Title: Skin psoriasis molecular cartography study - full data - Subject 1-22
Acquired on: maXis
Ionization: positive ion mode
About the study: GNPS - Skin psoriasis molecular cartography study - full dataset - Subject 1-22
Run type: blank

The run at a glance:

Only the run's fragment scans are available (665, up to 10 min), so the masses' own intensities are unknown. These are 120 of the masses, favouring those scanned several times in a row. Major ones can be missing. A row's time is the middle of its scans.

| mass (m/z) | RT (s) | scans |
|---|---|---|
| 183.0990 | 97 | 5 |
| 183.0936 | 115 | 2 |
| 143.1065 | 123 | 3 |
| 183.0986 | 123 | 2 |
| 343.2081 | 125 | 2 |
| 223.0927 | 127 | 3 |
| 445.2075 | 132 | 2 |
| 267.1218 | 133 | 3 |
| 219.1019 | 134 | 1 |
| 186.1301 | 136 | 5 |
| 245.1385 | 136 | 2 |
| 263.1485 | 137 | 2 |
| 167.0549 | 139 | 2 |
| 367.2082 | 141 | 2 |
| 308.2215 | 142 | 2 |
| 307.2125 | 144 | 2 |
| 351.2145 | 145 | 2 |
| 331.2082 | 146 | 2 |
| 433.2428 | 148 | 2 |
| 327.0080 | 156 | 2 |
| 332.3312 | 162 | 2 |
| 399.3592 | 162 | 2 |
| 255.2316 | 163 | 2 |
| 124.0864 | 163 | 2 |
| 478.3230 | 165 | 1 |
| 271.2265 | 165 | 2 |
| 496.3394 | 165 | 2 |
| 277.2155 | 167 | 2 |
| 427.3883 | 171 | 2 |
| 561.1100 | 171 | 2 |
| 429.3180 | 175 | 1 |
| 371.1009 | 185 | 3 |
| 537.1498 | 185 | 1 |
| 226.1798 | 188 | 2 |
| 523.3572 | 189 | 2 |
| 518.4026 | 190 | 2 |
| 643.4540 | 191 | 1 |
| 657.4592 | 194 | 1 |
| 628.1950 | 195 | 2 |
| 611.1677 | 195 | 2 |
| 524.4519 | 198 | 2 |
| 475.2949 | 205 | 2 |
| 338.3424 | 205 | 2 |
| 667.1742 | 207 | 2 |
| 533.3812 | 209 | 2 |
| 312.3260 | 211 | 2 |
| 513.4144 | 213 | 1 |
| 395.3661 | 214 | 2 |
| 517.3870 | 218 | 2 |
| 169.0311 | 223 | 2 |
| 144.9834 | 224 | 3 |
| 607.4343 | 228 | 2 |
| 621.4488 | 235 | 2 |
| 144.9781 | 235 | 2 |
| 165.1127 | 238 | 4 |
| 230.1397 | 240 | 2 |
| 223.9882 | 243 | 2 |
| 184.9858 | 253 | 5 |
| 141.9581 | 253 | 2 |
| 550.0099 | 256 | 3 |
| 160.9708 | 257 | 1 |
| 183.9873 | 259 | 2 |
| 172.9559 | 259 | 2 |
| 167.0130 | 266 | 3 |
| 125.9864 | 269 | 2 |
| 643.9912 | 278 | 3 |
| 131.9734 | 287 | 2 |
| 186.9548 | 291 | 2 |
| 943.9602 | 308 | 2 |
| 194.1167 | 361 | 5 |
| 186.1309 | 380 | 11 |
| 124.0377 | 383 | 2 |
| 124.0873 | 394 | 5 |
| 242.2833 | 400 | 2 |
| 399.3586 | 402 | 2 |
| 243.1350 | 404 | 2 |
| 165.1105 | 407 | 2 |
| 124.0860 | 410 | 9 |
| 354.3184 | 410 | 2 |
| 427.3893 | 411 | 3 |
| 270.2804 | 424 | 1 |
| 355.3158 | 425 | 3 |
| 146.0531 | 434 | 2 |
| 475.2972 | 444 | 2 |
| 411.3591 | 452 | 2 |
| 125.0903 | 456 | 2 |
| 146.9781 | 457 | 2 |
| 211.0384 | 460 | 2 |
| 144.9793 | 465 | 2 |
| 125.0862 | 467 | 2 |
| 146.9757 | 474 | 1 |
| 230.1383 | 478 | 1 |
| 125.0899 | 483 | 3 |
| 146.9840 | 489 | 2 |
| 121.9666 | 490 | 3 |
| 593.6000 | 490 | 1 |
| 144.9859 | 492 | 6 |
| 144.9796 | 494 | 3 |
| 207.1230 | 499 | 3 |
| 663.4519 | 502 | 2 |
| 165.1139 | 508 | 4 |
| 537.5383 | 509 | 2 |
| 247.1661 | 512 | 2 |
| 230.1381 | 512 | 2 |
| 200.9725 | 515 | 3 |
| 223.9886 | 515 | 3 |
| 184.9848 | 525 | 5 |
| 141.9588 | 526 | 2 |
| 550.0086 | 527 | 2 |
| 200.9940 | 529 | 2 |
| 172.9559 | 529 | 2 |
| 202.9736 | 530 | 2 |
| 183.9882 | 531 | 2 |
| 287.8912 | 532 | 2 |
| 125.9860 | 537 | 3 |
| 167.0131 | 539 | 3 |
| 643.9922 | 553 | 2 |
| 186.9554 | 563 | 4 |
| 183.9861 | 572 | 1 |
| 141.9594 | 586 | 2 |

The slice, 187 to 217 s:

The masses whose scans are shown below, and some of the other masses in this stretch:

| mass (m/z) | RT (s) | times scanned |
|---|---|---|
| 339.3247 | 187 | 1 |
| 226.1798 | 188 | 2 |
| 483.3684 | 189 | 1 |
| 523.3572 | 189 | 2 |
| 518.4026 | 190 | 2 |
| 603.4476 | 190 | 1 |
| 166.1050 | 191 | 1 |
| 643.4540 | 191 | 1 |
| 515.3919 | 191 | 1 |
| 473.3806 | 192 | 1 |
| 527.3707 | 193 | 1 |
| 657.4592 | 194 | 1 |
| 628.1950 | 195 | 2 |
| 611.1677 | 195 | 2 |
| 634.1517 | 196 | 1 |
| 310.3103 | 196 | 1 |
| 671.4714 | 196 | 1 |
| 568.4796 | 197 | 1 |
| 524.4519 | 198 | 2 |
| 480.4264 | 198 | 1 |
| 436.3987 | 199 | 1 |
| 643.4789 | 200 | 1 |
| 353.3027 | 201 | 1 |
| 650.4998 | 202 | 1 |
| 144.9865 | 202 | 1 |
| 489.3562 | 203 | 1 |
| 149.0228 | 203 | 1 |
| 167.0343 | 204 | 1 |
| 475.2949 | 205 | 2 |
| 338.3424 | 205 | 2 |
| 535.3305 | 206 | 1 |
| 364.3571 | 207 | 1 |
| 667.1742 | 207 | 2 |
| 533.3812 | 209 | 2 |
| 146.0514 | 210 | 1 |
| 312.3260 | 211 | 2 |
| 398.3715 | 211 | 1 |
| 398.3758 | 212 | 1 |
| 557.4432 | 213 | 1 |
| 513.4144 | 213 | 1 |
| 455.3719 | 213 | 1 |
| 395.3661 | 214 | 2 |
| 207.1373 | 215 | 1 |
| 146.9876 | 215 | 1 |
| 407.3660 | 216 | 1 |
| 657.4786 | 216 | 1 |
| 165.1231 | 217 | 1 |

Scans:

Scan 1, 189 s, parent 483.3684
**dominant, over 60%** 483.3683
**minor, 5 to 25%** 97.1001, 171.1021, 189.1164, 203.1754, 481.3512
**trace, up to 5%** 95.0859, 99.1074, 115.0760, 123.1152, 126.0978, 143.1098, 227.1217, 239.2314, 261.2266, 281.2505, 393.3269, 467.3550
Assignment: Tentative composition C28H51O6+. Possibly formed in the source.

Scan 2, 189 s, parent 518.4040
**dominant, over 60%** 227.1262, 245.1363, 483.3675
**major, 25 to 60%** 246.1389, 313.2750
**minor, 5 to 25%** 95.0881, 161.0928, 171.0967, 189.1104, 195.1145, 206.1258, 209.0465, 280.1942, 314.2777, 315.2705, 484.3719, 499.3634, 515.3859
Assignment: Tentative composition C28H56NO7+.
Annotated peaks: 227.1262: C12H19O4+; 245.1363: C12H21O5+; 313.2750: C19H37O3+; 483.3675: C28H51O6+ (H2O + NH3 lost)

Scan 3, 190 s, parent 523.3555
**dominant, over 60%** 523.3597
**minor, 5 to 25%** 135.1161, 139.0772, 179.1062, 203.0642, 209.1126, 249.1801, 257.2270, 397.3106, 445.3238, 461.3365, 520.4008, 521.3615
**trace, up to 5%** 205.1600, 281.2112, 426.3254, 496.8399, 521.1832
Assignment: Tentative composition C28H52NaO7+. This scan alone may not settle the call.

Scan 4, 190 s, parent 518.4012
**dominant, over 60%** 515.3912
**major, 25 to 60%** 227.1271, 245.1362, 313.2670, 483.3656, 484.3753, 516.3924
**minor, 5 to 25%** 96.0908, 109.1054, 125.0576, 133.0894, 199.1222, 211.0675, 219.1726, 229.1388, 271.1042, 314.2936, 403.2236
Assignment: Tentative composition C28H56NO7+. This scan alone may not settle the call.

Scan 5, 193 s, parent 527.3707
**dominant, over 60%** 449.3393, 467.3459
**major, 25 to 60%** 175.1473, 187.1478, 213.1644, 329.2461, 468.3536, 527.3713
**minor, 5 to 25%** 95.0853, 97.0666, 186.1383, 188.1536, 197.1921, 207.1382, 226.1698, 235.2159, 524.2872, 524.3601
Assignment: Tentative composition C33H51O5+. This scan alone may not settle the call. Much of the strong signal is not assigned to this ion.

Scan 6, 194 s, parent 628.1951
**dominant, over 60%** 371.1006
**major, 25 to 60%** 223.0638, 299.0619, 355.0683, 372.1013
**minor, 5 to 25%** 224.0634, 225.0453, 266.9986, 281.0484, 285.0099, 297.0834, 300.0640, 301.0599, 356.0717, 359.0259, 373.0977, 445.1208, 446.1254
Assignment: Reads as siloxane background ion. This scan alone may not settle the call.

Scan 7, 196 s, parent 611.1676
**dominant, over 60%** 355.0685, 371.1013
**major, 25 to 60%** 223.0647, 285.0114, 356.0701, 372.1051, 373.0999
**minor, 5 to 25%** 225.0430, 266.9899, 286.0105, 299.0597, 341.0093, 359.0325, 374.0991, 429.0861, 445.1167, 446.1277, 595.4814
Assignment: Reads as siloxane background ion. This scan alone may not settle the call.

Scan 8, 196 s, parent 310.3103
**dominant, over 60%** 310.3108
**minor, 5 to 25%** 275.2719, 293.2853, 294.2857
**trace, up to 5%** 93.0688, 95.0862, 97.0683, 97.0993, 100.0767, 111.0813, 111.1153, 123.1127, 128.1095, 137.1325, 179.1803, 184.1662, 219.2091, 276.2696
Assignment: Probably FA 20:1 amide, C20H39NO, as [M+H]+.
Annotated peaks: 93.0688: C7H9+; 95.0862: C7H11+; 100.0767: C5H10NO+; 111.0813: C7H11O+; 137.1325: C10H17+; 179.1803: C13H23+; 275.2719: C20H35+ (H2O + NH3 lost); 276.2696: C19H34N+; 293.2853: C20H37O+ (NH3 lost); 310.3108: precursor

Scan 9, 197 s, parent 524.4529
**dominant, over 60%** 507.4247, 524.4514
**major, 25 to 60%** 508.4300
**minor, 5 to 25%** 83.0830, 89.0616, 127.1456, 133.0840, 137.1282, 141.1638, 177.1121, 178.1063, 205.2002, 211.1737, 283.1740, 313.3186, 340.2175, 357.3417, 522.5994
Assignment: Tentative composition C28H62NO7+.
Annotated peaks: 141.1638: C10H21+; 178.1063: C7H16NO4+; 283.1740: C12H27O7+; 507.4247: C28H59O7+ (NH3 lost); 524.4514: precursor
Chance of each structure for C28H58O7 [M+NH4]+: CCCCCCCCCCCCCCCCOCCOCCOCCOCCOCCOCCO: 38%; something else: 62%

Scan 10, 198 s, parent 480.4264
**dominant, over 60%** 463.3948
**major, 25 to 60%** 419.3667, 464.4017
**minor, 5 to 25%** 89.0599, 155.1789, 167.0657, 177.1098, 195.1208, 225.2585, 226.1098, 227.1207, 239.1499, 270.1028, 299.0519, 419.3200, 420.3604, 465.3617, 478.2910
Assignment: By mass alone: 155.1789 C11H23+, 89.0599 C4H9O2+. No formula scored well. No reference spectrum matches.

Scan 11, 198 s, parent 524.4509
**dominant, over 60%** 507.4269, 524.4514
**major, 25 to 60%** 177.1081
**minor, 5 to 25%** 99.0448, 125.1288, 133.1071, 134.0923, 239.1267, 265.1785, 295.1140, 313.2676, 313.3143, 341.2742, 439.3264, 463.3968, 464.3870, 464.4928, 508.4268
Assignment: Mass differences fit NH3 to 507.4269. By mass alone: 99.0448 C5H7O2+. No formula scored well. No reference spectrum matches.

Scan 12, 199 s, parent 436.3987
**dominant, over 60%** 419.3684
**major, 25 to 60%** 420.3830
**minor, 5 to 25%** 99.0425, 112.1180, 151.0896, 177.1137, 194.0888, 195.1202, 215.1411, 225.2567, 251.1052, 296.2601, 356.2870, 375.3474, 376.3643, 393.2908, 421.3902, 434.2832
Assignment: Likely formula C24H50O5 ([M+NH4]+, ion C24H54NO5+).

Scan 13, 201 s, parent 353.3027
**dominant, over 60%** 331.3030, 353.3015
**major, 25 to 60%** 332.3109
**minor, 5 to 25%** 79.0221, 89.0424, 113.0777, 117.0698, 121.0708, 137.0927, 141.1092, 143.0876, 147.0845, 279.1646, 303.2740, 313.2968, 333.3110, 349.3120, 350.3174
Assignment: By mass alone: 117.0698 C9H9+. No formula scored well. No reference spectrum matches.

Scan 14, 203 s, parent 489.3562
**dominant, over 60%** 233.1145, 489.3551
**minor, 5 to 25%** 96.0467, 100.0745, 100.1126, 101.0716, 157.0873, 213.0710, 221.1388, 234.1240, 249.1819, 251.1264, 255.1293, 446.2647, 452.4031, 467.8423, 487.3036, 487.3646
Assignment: By mass alone: 101.0716 C4H9N2O+, 100.1126 C6H14N+. No formula scored well. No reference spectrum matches.

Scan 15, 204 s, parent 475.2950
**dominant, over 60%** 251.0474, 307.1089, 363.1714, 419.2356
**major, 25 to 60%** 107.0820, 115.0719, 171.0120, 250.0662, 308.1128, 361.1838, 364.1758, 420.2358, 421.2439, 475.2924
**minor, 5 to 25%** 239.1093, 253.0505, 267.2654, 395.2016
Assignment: Ion formula C28H44O4P+; adduct and structure open. This scan alone may not settle the call.

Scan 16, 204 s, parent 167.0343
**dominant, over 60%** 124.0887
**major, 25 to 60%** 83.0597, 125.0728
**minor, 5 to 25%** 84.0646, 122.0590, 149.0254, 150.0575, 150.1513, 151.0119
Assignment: Tentative composition C8H7O4+.

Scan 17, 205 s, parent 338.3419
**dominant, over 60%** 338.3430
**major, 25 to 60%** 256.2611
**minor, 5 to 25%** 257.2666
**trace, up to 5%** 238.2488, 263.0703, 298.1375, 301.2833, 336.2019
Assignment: Ion formula C22H44NO+; adduct and structure open. This scan alone may not settle the call.

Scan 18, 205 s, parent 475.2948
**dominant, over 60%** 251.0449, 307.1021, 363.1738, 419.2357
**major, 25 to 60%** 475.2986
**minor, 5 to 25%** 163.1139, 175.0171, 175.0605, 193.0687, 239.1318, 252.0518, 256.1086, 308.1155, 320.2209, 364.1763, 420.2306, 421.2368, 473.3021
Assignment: Likely formula C28H43O4P ([M+H]+, ion C28H44O4P+). Class: Organic phosphoric acids and derivatives.
Annotated peaks: 251.0449: C12H12O4P+; 308.1155: C16H21O4P+•; 363.1738: C20H28O4P+; 419.2357: C24H36O4P+ (C4H8 lost); 475.2986: precursor

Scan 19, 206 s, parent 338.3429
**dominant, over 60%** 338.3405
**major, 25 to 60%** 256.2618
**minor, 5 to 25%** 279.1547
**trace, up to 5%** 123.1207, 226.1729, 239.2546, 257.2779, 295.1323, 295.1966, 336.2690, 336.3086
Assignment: Likely formula C22H43NO ([M+H]+, ion C22H44NO+). This scan alone may not settle the call.
Annotated peaks: 256.2618: C16H34NO+ (C6H10 lost); 338.3405: precursor

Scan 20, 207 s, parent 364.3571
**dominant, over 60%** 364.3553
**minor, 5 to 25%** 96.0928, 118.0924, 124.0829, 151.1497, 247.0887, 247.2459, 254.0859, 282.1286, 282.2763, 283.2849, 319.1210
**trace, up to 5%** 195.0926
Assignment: Tentative composition C24H46NO+.

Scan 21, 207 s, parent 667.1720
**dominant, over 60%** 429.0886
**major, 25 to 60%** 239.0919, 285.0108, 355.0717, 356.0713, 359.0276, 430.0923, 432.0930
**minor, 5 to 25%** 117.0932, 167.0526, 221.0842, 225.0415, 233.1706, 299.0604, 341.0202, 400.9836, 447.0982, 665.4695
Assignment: No formula scored well. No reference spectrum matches.

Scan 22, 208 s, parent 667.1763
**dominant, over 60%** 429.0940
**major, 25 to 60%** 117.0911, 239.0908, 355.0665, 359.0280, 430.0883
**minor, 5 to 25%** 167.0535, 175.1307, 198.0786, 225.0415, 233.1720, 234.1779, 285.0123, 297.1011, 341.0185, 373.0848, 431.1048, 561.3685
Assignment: No formula scored well. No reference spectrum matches.

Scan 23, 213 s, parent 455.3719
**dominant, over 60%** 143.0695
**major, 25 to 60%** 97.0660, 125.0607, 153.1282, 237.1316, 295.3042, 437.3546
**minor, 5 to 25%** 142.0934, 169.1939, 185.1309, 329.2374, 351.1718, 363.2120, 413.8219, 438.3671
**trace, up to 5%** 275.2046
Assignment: By mass alone: 169.1939 C12H25+, 153.1282 C10H17O+, 125.0607 C7H9O2+. No formula scored well. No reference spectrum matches.

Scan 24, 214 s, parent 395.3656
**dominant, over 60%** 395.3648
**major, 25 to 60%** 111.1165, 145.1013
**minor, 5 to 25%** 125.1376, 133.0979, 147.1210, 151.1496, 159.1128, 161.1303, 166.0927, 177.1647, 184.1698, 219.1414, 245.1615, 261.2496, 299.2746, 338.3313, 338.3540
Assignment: By mass alone: 145.1013 C11H13+, 111.1165 C8H15+. Ranked ion formulas (unconfirmed): C24H47N2O2+, score 0.11. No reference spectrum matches.

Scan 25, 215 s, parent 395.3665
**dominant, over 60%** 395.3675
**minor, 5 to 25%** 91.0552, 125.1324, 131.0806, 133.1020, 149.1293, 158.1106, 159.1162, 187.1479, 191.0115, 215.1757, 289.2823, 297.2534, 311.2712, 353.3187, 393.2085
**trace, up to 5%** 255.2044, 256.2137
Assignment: Tentative composition C29H47+.

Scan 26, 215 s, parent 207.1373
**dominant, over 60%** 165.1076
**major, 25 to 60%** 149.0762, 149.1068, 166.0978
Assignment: Tentative composition C13H19O2+.

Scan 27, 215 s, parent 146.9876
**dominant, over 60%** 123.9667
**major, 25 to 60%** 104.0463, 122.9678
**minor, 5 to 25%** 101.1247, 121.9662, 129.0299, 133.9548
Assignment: Reads as inorganic or metal-containing ion.

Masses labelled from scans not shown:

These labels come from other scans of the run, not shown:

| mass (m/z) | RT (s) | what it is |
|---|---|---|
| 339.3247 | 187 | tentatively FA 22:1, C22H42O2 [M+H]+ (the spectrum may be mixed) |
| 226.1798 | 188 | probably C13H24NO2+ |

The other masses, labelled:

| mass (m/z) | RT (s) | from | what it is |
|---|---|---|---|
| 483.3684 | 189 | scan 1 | tentatively C28H51O6+ |
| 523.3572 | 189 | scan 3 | tentatively C28H52NaO7+ |
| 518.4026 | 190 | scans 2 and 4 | tentatively C28H56NO7+ |
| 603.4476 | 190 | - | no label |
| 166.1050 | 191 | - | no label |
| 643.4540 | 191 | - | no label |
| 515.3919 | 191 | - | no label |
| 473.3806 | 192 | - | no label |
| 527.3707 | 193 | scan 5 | tentatively C33H51O5+ (the spectrum may be mixed) |
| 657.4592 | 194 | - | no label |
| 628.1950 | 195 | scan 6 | probably a siloxane background ion |
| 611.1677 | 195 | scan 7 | probably a siloxane background ion |
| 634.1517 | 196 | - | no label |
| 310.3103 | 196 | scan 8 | likely FA 20:1 amide, C20H39NO [M+H]+ |
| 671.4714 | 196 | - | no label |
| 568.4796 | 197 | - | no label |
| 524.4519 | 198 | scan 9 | tentatively C28H62NO7+ |
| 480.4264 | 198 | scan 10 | no label |
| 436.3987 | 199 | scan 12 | probably C24H50O5 [M+NH4]+ |
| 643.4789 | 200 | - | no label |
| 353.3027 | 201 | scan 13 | no label |
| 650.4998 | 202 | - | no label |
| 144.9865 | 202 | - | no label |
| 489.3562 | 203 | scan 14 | no label |
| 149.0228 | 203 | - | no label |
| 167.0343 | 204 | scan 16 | tentatively C8H7O4+ |
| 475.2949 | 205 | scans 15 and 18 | probably C28H43O4P [M+H]+ |
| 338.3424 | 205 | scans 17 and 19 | probably C22H43NO [M+H]+ |
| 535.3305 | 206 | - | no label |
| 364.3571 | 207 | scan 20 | tentatively C24H46NO+ |
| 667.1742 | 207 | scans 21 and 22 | no label |
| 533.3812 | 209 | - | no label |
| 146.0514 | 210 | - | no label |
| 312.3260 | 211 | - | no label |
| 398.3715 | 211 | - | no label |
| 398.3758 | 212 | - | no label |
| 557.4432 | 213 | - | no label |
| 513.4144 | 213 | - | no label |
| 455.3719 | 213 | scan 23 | no label |
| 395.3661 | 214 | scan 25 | tentatively C29H47+ |
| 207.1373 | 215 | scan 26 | tentatively C13H19O2+ |
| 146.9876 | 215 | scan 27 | probably an inorganic or metal-containing ion |
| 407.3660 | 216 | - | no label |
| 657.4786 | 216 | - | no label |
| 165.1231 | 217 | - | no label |